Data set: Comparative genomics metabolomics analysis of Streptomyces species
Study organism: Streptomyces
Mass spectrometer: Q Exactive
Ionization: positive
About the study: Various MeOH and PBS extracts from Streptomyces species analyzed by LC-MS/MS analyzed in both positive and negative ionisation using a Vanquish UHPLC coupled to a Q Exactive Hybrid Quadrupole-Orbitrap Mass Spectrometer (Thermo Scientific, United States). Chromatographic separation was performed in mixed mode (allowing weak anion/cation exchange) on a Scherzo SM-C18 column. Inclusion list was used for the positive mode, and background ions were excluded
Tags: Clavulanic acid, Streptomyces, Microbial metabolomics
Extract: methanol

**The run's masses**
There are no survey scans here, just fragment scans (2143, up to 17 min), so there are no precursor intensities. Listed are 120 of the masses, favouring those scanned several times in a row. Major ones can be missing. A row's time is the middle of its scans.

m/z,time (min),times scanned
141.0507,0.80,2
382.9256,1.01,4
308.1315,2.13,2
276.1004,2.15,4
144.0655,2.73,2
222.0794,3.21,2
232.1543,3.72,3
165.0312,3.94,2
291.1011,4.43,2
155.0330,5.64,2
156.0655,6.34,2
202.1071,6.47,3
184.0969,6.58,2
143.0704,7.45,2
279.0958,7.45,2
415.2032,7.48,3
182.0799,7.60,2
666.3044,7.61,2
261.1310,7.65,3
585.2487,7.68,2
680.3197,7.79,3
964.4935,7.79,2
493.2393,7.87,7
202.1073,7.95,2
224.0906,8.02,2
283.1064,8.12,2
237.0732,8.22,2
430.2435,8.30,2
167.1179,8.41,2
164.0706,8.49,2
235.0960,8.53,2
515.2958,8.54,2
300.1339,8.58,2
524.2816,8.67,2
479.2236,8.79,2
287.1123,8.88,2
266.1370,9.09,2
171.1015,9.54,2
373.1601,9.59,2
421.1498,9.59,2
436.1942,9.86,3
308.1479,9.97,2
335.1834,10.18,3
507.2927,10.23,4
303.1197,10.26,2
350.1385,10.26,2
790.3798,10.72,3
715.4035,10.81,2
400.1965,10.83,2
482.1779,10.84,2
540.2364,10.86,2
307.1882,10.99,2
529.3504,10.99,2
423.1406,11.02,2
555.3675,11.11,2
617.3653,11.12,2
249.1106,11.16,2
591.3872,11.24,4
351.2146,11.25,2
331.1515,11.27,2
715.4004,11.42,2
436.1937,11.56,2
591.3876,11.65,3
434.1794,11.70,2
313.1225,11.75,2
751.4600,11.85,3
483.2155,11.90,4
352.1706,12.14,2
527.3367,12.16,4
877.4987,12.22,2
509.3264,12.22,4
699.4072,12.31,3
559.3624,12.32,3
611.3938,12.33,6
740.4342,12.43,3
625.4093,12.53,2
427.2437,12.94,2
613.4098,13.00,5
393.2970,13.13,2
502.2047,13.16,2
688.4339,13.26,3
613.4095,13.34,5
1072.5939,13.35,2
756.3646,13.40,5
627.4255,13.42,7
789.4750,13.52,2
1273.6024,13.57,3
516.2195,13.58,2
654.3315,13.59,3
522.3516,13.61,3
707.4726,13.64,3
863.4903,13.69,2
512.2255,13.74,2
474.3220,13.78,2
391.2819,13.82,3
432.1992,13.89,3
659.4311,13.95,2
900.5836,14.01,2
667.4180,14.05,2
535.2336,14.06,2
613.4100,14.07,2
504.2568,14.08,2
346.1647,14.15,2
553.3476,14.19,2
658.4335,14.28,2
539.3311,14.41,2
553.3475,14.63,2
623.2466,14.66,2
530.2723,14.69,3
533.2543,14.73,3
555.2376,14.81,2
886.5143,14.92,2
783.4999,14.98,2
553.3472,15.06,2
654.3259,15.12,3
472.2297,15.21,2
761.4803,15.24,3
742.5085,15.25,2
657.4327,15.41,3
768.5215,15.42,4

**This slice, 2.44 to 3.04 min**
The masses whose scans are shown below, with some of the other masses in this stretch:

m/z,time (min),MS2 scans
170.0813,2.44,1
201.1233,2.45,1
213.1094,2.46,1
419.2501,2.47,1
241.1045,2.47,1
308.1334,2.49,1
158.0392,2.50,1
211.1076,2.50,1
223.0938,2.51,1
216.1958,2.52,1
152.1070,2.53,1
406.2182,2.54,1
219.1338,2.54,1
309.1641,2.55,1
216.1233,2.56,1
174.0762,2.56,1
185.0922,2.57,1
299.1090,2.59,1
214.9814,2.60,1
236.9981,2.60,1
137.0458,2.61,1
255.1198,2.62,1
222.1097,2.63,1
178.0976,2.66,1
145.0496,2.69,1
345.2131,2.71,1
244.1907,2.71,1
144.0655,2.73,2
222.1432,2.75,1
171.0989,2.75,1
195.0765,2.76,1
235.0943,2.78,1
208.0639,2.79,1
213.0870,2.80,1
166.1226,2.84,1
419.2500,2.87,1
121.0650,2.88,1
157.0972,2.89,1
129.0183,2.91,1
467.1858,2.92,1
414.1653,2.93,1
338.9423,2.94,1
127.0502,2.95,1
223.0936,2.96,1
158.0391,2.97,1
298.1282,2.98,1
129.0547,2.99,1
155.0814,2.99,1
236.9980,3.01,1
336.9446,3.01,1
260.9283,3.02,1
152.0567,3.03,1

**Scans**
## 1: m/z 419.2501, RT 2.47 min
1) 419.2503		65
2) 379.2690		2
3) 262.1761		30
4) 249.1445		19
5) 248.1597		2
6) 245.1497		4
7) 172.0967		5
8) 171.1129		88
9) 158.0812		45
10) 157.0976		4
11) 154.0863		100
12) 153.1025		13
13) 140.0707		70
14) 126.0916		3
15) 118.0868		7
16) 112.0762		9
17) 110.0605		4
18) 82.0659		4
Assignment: Tentative composition C18H35N4O7+. Another ion of the same compound would help confirm this. Estimated probability 0.59.
Fragment ions: 112.0762 = C6H10NO+; 118.0868 = C5H12NO2+; 140.0707 = C7H10NO2+; 153.1025 = C8H13N2O+; 154.0863 = C8H12NO2+; 157.0976 = C7H13N2O2+; 158.0812 = C7H12NO3+; 171.1129 = C8H15N2O2+; 172.0967 = C8H14NO3+; 249.1445 = C10H21N2O5+ (loss of C8H14N2O2); 262.1761 = C11H24N3O4+ (loss of C7H11NO3); 419.2503 = C18H35N4O7+ precursor

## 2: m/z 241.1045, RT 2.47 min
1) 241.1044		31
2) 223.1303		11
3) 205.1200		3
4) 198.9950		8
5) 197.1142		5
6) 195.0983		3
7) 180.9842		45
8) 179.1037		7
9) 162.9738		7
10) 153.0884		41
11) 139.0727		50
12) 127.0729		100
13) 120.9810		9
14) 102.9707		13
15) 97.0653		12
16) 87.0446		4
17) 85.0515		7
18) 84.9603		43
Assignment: Tentative composition C8H13N6O3+. Estimated probability 0.58.
Candidates for C8H12N6O3 [M+H]+, with the chance of each: Nc1nc(N)nc(NC(=O)CCCC(=O)O)n1 0.10; something else 0.90
Fragment ions: 87.0446 = C4H7O2+ (loss of C4H6N6O); 179.1037 = C7H11N6+ (loss of CH2O3); 197.1142 = C7H13N6O+ (loss of CO2); 241.1044 = C8H13N6O3+ precursor

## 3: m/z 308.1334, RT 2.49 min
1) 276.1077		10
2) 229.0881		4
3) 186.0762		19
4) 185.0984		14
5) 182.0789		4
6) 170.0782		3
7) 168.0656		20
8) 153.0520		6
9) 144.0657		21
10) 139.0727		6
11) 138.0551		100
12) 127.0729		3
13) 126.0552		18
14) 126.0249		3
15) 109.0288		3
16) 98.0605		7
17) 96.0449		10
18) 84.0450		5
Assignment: Ion C12H22NO8+, likely [M+H]+ of C12H21NO8; structure open. Estimated probability 0.98. Class: Organooxygen compounds.
Candidates for C12H21NO8 [M+H]+, with the chance of each: COC1OC(CO)C(O)C(OC(C)C(=O)O)C1NC(C)=O 0.47; something else 0.53
Fragment ions: 84.0450 = C4H6NO+; 96.0449 = C5H6NO+; 98.0605 = C5H8NO+; 126.0552 = C6H8NO2+ (loss of C6H14O6); 138.0551 = C7H8NO2+; 144.0657 = C6H10NO3+ (loss of C6H12O5); 168.0656 = C8H10NO3+; 186.0762 = C8H12NO4+ (loss of C4H10O4); 276.1077 = C11H18NO7+ (loss of CH4O)

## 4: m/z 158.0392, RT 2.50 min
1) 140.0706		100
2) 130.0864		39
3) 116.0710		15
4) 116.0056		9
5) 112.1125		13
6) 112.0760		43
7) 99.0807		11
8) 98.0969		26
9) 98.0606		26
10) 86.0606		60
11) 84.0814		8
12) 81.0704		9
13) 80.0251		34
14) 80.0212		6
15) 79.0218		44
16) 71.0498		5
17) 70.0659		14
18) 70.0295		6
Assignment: Fragments with one fitting formula: 98.0606 C5H8NO+, 81.0704 C6H9+, 71.0498 C4H7O+, 70.0659 C4H8N+, 70.0295 C3H4NO+. Formula: undetermined. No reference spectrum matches.

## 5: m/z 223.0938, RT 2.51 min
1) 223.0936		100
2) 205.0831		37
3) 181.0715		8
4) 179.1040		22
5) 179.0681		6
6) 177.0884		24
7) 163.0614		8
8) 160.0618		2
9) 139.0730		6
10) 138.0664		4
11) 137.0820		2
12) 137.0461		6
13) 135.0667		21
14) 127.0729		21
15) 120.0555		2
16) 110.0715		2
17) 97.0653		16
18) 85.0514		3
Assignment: Ion C8H11N6O2+, likely [M+H]+ of C8H10N6O2; structure open. Estimated probability 0.94.
Candidates for C8H10N6O2 [M+H]+, with the chance of each: C#CCC(Nc1nc(N)nc(N)n1)C(=O)O (in silico) 0.17; something else 0.83
Fragment ions: 110.0715 = C5H8N3+ (loss of C3H3N3O2); 120.0555 = C6H6N3+ (loss of C2H5N3O2); 135.0667 = C6H7N4+ (loss of C2H4N2O2); 137.0461 = C5H5N4O+ (loss of C3H6N2O); 137.0820 = C6H9N4+ (loss of C2H2N2O2); 138.0664 = C6H8N3O+ (loss of C2H3N3O); 160.0618 = C7H6N5+ (loss of CH5NO2); 163.0614 = C7H7N4O+ (loss of CH4N2O); 177.0884 = C7H9N6+ (loss of CH2O2); 179.0681 = C6H7N6O+ (loss of C2H4O); 179.1040 = C7H11N6+ (loss of CO2); 181.0715 = C7H9N4O2+ (loss of CH2N2); 205.0831 = C8H9N6O+ (loss of H2O); 223.0936 = C8H11N6O2+ precursor

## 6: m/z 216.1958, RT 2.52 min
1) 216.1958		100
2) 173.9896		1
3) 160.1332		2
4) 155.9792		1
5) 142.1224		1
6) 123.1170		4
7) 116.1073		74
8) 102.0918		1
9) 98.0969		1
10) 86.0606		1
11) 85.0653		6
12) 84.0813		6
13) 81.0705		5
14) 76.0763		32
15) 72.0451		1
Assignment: The ion is C12H26NO2+. Estimated probability 1.00.
Fragment ions: 76.0763 = C3H10NO+ (loss of C9H16O); 81.0705 = C6H9+; 84.0813 = C5H10N+ (loss of C7H16O2); 85.0653 = C5H9O+ (loss of C7H17NO); 116.1073 = C6H14NO+ (loss of C6H12O); 123.1170 = C9H15+; 216.1958 = C12H26NO2+ precursor

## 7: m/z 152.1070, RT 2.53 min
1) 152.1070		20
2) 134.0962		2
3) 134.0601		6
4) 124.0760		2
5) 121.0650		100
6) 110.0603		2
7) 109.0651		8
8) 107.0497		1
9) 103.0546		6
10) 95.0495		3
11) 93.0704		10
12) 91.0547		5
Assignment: The ion is C9H14NO+. Estimated probability 0.99.
Fragment ions: 91.0547 = C7H7+ (loss of C2H7NO); 93.0704 = C7H9+ (loss of C2H5NO); 103.0546 = C8H7+; 109.0651 = C7H9O+ (loss of C2H5N); 121.0650 = C8H9O+ (loss of CH5N); 152.1070 = C9H14NO+ precursor

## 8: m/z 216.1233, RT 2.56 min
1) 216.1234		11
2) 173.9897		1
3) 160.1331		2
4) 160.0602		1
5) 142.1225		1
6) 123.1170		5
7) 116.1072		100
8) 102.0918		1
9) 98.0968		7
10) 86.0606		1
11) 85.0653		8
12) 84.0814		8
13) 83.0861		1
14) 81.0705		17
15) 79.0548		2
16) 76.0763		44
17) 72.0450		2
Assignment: The ion is C10H18NO4+. Estimated probability 0.99.
Fragment ions: 76.0763 = C3H10NO+ (loss of C7H8O3); 81.0705 = C6H9+ (loss of C4H9NO4); 84.0814 = C5H10N+ (loss of C5H8O4); 85.0653 = C5H9O+ (loss of C5H9NO3); 98.0968 = C6H12N+ (loss of C4H6O4); 116.1072 = C6H14NO+ (loss of C4H4O3); 123.1170 = C9H15+ (loss of CH3NO4); 216.1234 = C10H18NO4+ precursor

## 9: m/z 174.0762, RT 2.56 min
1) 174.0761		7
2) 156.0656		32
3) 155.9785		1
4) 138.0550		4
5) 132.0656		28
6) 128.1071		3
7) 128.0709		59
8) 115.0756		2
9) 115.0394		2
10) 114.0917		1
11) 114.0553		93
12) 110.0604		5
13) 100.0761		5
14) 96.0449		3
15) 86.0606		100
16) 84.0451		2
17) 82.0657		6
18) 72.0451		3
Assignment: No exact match. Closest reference: Alaremycin 2, CC(=O)NC(C)C(=O)CCC(=O)O ([M+H]+ 188.0917), shifted by -14.0157 (-CH2). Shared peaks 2, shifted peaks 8. That gives C7H11NO4 ([M+H]+). The scaffold is a hypothesis.
Fragment ions: 72.0451 = C3H6NO+ (loss of C4H6O3); 82.0657 = C5H8N+ (loss of C2H4O4); 84.0451 = C4H6NO+ (loss of C3H6O3); 86.0606 = C4H8NO+ (loss of C3H4O3); 96.0449 = C5H6NO+ (loss of C2H6O3); 100.0761 = C5H10NO+ (loss of C2H2O3); 110.0604 = C6H8NO+ (loss of CH2O2 + H2O); 114.0553 = C5H8NO2+ (loss of C2H4O2); 115.0394 = C5H7O3+ (loss of C2H5NO); 128.0709 = C6H10NO2+ (loss of CH2O2); 132.0656 = C5H10NO3+ (loss of C2H2O); 138.0550 = C7H8NO2+ (loss of 2 H2O); 156.0656 = C7H10NO3+ (loss of H2O); 174.0761 = C7H12NO4+ precursor

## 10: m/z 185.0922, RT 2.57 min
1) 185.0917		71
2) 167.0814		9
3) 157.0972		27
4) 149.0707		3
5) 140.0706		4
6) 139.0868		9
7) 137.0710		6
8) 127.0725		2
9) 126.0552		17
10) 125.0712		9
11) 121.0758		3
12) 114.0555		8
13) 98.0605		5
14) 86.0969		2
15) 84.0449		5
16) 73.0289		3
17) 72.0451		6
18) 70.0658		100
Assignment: The ion is C8H13N2O3+. Estimated probability 0.99.
Fragment ions: 70.0658 = C4H8N+ (loss of C4H5NO3); 72.0451 = C3H6NO+ (loss of C5H7NO2); 84.0449 = C4H6NO+ (loss of C4H7NO2); 98.0605 = C5H8NO+ (loss of C3H5NO2); 114.0555 = C5H8NO2+ (loss of C3H5NO); 125.0712 = C6H9N2O+ (loss of C2H4O2); 126.0552 = C6H8NO2+ (loss of C2H5NO); 137.0710 = C7H9N2O+ (loss of CH4O2); 139.0868 = C7H11N2O+ (loss of CH2O2); 140.0706 = C7H10NO2+ (loss of CH3NO); 157.0972 = C7H13N2O2+ (loss of CO); 167.0814 = C8H11N2O2+ (loss of H2O); 185.0917 = C8H13N2O3+ precursor

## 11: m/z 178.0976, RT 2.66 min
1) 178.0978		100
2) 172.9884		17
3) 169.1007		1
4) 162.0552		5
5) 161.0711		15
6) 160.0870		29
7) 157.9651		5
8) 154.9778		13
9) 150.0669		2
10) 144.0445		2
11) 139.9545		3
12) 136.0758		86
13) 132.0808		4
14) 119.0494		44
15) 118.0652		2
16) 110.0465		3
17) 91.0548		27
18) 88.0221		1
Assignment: Tentative composition C9H12N3O+. The call may need more than this one scan. Estimated probability 0.83.
Fragment ions: 91.0548 = C7H7+ (loss of C2H5N3O); 119.0494 = C8H7O+ (loss of CH5N3); 136.0758 = C8H10NO+ (loss of CH2N2); 160.0870 = C9H10N3+ (loss of H2O); 161.0711 = C9H9N2O+ (loss of NH3); 178.0978 = C9H12N3O+ precursor

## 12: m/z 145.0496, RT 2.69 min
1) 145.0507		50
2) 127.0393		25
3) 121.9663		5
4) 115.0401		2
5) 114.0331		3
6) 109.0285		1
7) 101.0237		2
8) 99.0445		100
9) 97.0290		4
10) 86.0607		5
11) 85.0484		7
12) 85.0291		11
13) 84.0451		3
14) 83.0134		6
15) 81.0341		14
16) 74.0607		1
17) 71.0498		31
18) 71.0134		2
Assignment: The ion is C6H9O4+. Estimated probability 1.00.
Fragment ions: 71.0498 = C4H7O+ (loss of C2H2O3); 81.0341 = C5H5O+ (loss of CH2O2 + H2O); 83.0134 = C4H3O2+ (loss of C2H6O2); 85.0291 = C4H5O2+ (loss of C2H4O2); 99.0445 = C5H7O2+ (loss of CH2O2); 127.0393 = C6H7O3+ (loss of H2O); 145.0507 = C6H9O4+ precursor

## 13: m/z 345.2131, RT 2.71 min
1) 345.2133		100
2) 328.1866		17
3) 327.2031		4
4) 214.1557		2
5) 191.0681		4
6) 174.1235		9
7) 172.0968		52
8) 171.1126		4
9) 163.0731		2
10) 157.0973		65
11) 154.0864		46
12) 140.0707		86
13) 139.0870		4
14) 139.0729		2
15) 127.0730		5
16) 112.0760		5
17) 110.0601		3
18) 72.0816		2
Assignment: Ion C15H29N4O5+, likely [M+H]+ of C15H28N4O5; structure open. Estimated probability 0.96.
Fragment ions: 112.0760 = C6H10NO+; 139.0870 = C7H11N2O+; 140.0707 = C7H10NO2+; 154.0864 = C8H12NO2+ (loss of C7H17N3O3); 157.0973 = C7H13N2O2+ (loss of C8H16N2O3); 171.1126 = C8H15N2O2+ (loss of C7H14N2O3); 172.0968 = C8H14NO3+ (loss of C7H15N3O2); 174.1235 = C7H16N3O2+ (loss of C8H13NO3); 327.2031 = C15H27N4O4+ (loss of H2O); 328.1866 = C15H26N3O5+ (loss of NH3); 345.2133 = C15H29N4O5+ precursor

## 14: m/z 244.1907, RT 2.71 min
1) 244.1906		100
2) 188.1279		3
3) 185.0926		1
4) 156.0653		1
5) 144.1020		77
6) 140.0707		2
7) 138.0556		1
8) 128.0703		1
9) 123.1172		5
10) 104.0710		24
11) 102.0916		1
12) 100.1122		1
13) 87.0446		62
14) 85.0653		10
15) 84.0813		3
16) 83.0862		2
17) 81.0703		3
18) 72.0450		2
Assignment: Ion C13H26NO3+, likely [M+H]+ of C13H25NO3; structure open. Estimated probability 0.99. Class: Piperidines.
Candidates for C13H25NO3 [M+H]+, with the chance of each: CC(=O)OCCN1C(C)(C)CC(O)CC1(C)C (in silico) 0.13; CC1(C)CC(O)CC(C)(C)N1CCCC(=O)O 0.06; something else 0.81
Fragment ions: 81.0703 = C6H9+ (loss of C7H17NO3); 84.0813 = C5H10N+ (loss of C8H16O3); 85.0653 = C5H9O+ (loss of C8H17NO2); 87.0446 = C4H7O2+ (loss of C9H19NO); 104.0710 = C4H10NO2+ (loss of C9H16O); 123.1172 = C9H15+ (loss of C4H11NO3); 144.1020 = C7H14NO2+ (loss of C6H12O); 244.1906 = C13H26NO3+ precursor

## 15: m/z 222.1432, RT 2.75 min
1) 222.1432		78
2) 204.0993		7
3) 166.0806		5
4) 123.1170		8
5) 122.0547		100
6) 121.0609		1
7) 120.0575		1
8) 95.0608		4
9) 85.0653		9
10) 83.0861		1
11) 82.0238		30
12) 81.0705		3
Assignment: Tentative composition C11H23ClNO+. What was isolated is the M+2 isotope of that ion.

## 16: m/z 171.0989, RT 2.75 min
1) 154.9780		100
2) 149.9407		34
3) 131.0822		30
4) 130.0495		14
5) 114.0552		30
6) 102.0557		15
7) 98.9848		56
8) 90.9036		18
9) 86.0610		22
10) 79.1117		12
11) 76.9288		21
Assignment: Fragments with one fitting formula: 114.0552 C5H8NO2+. Formula: undetermined. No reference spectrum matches.

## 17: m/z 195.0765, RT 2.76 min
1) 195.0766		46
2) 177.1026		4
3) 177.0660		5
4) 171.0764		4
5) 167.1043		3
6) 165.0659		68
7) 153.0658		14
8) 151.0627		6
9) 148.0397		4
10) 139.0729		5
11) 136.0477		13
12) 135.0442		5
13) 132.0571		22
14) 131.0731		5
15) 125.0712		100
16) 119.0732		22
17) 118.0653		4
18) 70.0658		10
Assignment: The ion is C9H11N2O3+. A better scan would help confirm this. Estimated probability 0.97.
Fragment ions: 70.0658 = C4H8N+ (loss of C5H3NO3); 119.0732 = C8H9N+•; 125.0712 = C6H9N2O+ (loss of C3H2O2); 135.0442 = C8H7O2+ (loss of CH4N2O); 153.0658 = C7H9N2O2+ (loss of C2H2O); 165.0659 = C8H9N2O2+ (loss of CH2O); 177.0660 = C9H9N2O2+ (loss of H2O); 195.0766 = C9H11N2O3+ precursor

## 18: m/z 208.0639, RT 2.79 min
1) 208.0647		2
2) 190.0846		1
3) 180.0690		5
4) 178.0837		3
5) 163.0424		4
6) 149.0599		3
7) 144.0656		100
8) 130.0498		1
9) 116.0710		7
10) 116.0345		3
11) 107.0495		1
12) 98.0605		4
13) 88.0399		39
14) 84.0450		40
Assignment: Ion C7H14NO4S+, likely [M+H]+ of C7H13NO4S; structure open. Estimated probability 0.98. Class: Carboxylic acids and derivatives.
Fragment ions: 84.0450 = C4H6NO+ (loss of C3H8O3S); 88.0399 = C3H6NO2+ (loss of C4H8O2S); 116.0710 = C5H10NO2+ (loss of C2H4O2S); 144.0656 = C6H10NO3+ (loss of CH4OS); 180.0690 = C6H14NO3S+ (loss of CO); 208.0647 = C7H14NO4S+ precursor

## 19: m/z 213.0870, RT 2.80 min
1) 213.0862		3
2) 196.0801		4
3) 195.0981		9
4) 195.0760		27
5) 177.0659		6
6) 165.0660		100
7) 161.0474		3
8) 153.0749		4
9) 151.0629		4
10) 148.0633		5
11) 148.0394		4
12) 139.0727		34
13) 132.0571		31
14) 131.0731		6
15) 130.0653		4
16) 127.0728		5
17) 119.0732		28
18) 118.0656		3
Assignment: Best structure, with high confidence: NC(CO)C(O)c1ccc([N+](=O)[O-])cc1 (C9H12N2O4, [M+H]+). Estimated probability 0.97. Class: Benzene and substituted derivatives.
Candidates for C9H12N2O4 [M+H]+, with the chance of each: NC(CO)C(O)c1ccc([N+](=O)[O-])cc1 0.97; something else 0.03
Fragment ions: 119.0732 = C8H9N+•; 165.0660 = C8H9N2O2+ (loss of CH4O2); 177.0659 = C9H9N2O2+ (loss of 2 H2O); 195.0760 = C9H11N2O3+ (loss of H2O); 213.0862 = C9H13N2O4+ precursor

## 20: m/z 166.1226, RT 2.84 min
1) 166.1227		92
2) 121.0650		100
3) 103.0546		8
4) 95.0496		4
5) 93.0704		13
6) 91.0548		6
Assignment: The ion is C10H16NO+. Estimated probability 1.00.
Fragment ions: 91.0548 = C7H7+ (loss of C3H9NO); 93.0704 = C7H9+ (loss of C3H7NO); 103.0546 = C8H7+; 121.0650 = C8H9O+ (loss of C2H7N); 166.1227 = C10H16NO+ precursor

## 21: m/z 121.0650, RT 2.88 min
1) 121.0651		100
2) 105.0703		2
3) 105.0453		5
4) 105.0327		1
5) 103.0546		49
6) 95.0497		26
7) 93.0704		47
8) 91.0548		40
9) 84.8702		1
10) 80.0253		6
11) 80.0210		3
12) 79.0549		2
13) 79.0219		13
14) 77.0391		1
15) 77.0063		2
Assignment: The ion is C8H9O+. Estimated probability 1.00.
Fragment ions: 91.0548 = C7H7+ (loss of CH2O); 93.0704 = C7H9+ (loss of CO); 95.0497 = C6H7O+ (loss of C2H2); 103.0546 = C8H7+ (loss of H2O); 121.0651 = C8H9O+ precursor

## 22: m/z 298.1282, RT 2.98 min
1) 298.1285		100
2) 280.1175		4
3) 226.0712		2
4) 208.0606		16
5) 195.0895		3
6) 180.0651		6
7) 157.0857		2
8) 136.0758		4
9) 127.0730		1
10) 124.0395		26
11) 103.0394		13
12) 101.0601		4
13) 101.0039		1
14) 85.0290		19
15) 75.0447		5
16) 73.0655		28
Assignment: The ion is C14H20NO6+. Estimated probability 0.99.
Fragment ions: 73.0655 = C4H9O+; 75.0447 = C3H7O2+; 85.0290 = C4H5O2+; 101.0601 = C5H9O2+ (loss of C9H11NO4); 103.0394 = C4H7O3+ (loss of C10H13NO3); 124.0395 = C6H6NO2+ (loss of C8H14O4); 136.0758 = C8H10NO+ (loss of C6H10O5); 157.0857 = C8H13O3+ (loss of C6H7NO3); 180.0651 = C9H10NO3+ (loss of C5H10O3); 208.0606 = C10H10NO4+ (loss of C4H10O2); 226.0712 = C10H12NO5+ (loss of C4H8O); 298.1285 = C14H20NO6+ precursor

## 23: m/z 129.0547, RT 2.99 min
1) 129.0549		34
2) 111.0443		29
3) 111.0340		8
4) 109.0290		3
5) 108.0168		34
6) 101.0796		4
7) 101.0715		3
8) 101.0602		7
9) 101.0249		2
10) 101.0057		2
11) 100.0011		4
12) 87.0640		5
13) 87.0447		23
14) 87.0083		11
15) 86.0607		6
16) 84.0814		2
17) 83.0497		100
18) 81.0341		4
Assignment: Ion C6H9O3+, likely [M+H]+ of C6H8O3; structure open. Estimated probability 0.79.
Fragment ions: 81.0341 = C5H5O+ (loss of CH4O2); 83.0497 = C5H7O+ (loss of CH2O2); 87.0083 = C3H3O3+ (loss of C3H6); 87.0447 = C4H7O2+ (loss of C2H2O); 101.0602 = C5H9O2+ (loss of CO); 111.0443 = C6H7O2+ (loss of H2O); 129.0549 = C6H9O3+ precursor

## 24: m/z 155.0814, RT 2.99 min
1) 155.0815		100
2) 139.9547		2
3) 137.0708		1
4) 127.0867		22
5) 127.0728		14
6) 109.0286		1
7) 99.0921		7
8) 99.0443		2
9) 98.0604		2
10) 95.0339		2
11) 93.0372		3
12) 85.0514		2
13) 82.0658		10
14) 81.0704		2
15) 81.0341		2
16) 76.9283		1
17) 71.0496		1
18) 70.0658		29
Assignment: Likely Cyclo-prolylglycine, O=C1NCC(=O)N2CCCC12 or a close isomer (C7H10N2O2, [M+H]+). Estimated probability 0.88. Class: Carboxylic acids and derivatives.
Fragment ions: 70.0658 = C4H8N+ (loss of C3H3NO2); 71.0496 = C4H7O+ (loss of C3H4N2O); 81.0341 = C5H5O+ (loss of C2H6N2O); 81.0704 = C6H9+ (loss of CH2N2O2); 82.0658 = C5H8N+ (loss of C2H3NO2); 98.0604 = C5H8NO+ (loss of C2H3NO); 99.0443 = C5H7O2+ (loss of C2H4N2); 99.0921 = C5H11N2+ (loss of C2O2); 109.0286 = C6H5O2+ (loss of CH6N2); 127.0867 = C6H11N2O+ (loss of CO); 137.0708 = C7H9N2O+ (loss of H2O); 155.0815 = C7H11N2O2+ precursor

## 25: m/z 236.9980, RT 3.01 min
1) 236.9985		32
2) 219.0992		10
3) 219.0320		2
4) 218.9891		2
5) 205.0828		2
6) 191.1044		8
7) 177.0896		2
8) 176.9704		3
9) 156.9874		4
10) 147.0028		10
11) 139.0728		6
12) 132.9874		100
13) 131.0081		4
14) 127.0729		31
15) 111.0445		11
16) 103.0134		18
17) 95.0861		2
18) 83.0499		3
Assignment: Likely inorganic or metal-containing ion. Estimated probability 0.80.

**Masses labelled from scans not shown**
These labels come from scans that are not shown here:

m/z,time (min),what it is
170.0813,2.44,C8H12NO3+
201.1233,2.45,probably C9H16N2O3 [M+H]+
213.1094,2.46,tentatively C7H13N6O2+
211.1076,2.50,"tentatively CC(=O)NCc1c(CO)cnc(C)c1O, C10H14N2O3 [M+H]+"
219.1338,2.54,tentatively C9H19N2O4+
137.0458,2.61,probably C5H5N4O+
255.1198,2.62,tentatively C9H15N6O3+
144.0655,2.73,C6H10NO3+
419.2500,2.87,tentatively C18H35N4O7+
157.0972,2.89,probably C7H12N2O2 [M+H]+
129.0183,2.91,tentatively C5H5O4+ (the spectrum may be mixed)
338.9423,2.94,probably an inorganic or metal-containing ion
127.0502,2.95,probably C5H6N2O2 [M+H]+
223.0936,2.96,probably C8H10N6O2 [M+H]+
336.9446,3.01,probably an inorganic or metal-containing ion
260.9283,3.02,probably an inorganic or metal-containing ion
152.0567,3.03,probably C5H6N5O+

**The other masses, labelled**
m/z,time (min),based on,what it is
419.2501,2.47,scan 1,tentatively C18H35N4O7+
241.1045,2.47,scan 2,tentatively C8H13N6O3+
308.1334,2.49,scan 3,probably C12H21NO8 [M+H]+
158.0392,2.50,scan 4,unassigned
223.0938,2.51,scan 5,probably C8H10N6O2 [M+H]+
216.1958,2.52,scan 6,C12H26NO2+
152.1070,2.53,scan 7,C9H14NO+
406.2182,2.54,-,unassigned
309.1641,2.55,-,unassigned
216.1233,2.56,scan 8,C10H18NO4+
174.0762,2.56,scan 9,probably C7H11NO4 [M+H]+
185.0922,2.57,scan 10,C8H13N2O3+
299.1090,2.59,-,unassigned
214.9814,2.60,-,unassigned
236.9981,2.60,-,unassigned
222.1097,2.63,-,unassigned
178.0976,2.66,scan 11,tentatively C9H12N3O+
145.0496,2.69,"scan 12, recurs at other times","C6H9O4+ (perhaps background, or a peak's tail)"
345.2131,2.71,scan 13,probably C15H28N4O5 [M+H]+
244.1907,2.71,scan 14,probably C13H25NO3 [M+H]+
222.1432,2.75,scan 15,perhaps an isotope peak of C11H23ClNO+
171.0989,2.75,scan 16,unassigned
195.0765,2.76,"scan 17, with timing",probably [M+H-H2O]+ of the molecule that gives 213.0870 (NC(CO)C(O)c1ccc([N+](=O)[O-])cc1)
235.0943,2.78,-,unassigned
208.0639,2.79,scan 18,probably C7H13NO4S [M+H]+
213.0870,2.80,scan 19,"NC(CO)C(O)c1ccc([N+](=O)[O-])cc1, C9H12N2O4 [M+H]+"
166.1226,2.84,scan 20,C10H16NO+
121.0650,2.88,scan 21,C8H9O+
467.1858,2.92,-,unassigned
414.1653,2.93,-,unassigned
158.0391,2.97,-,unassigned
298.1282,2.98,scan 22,C14H20NO6+
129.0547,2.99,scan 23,probably C6H8O3 [M+H]+
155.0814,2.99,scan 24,"likely Cyclo-prolylglycine or an isomer, C7H10N2O2 [M+H]+"
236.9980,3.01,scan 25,probably an inorganic or metal-containing ion

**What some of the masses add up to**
- At 2.80 min, 2 masses probably come from one molecule, NC(CO)C(O)c1ccc([N+](=O)[O-])cc1 (C9H12N2O4): 213.0870 [M+H]+ and 195.0765 [M+H-H2O]+.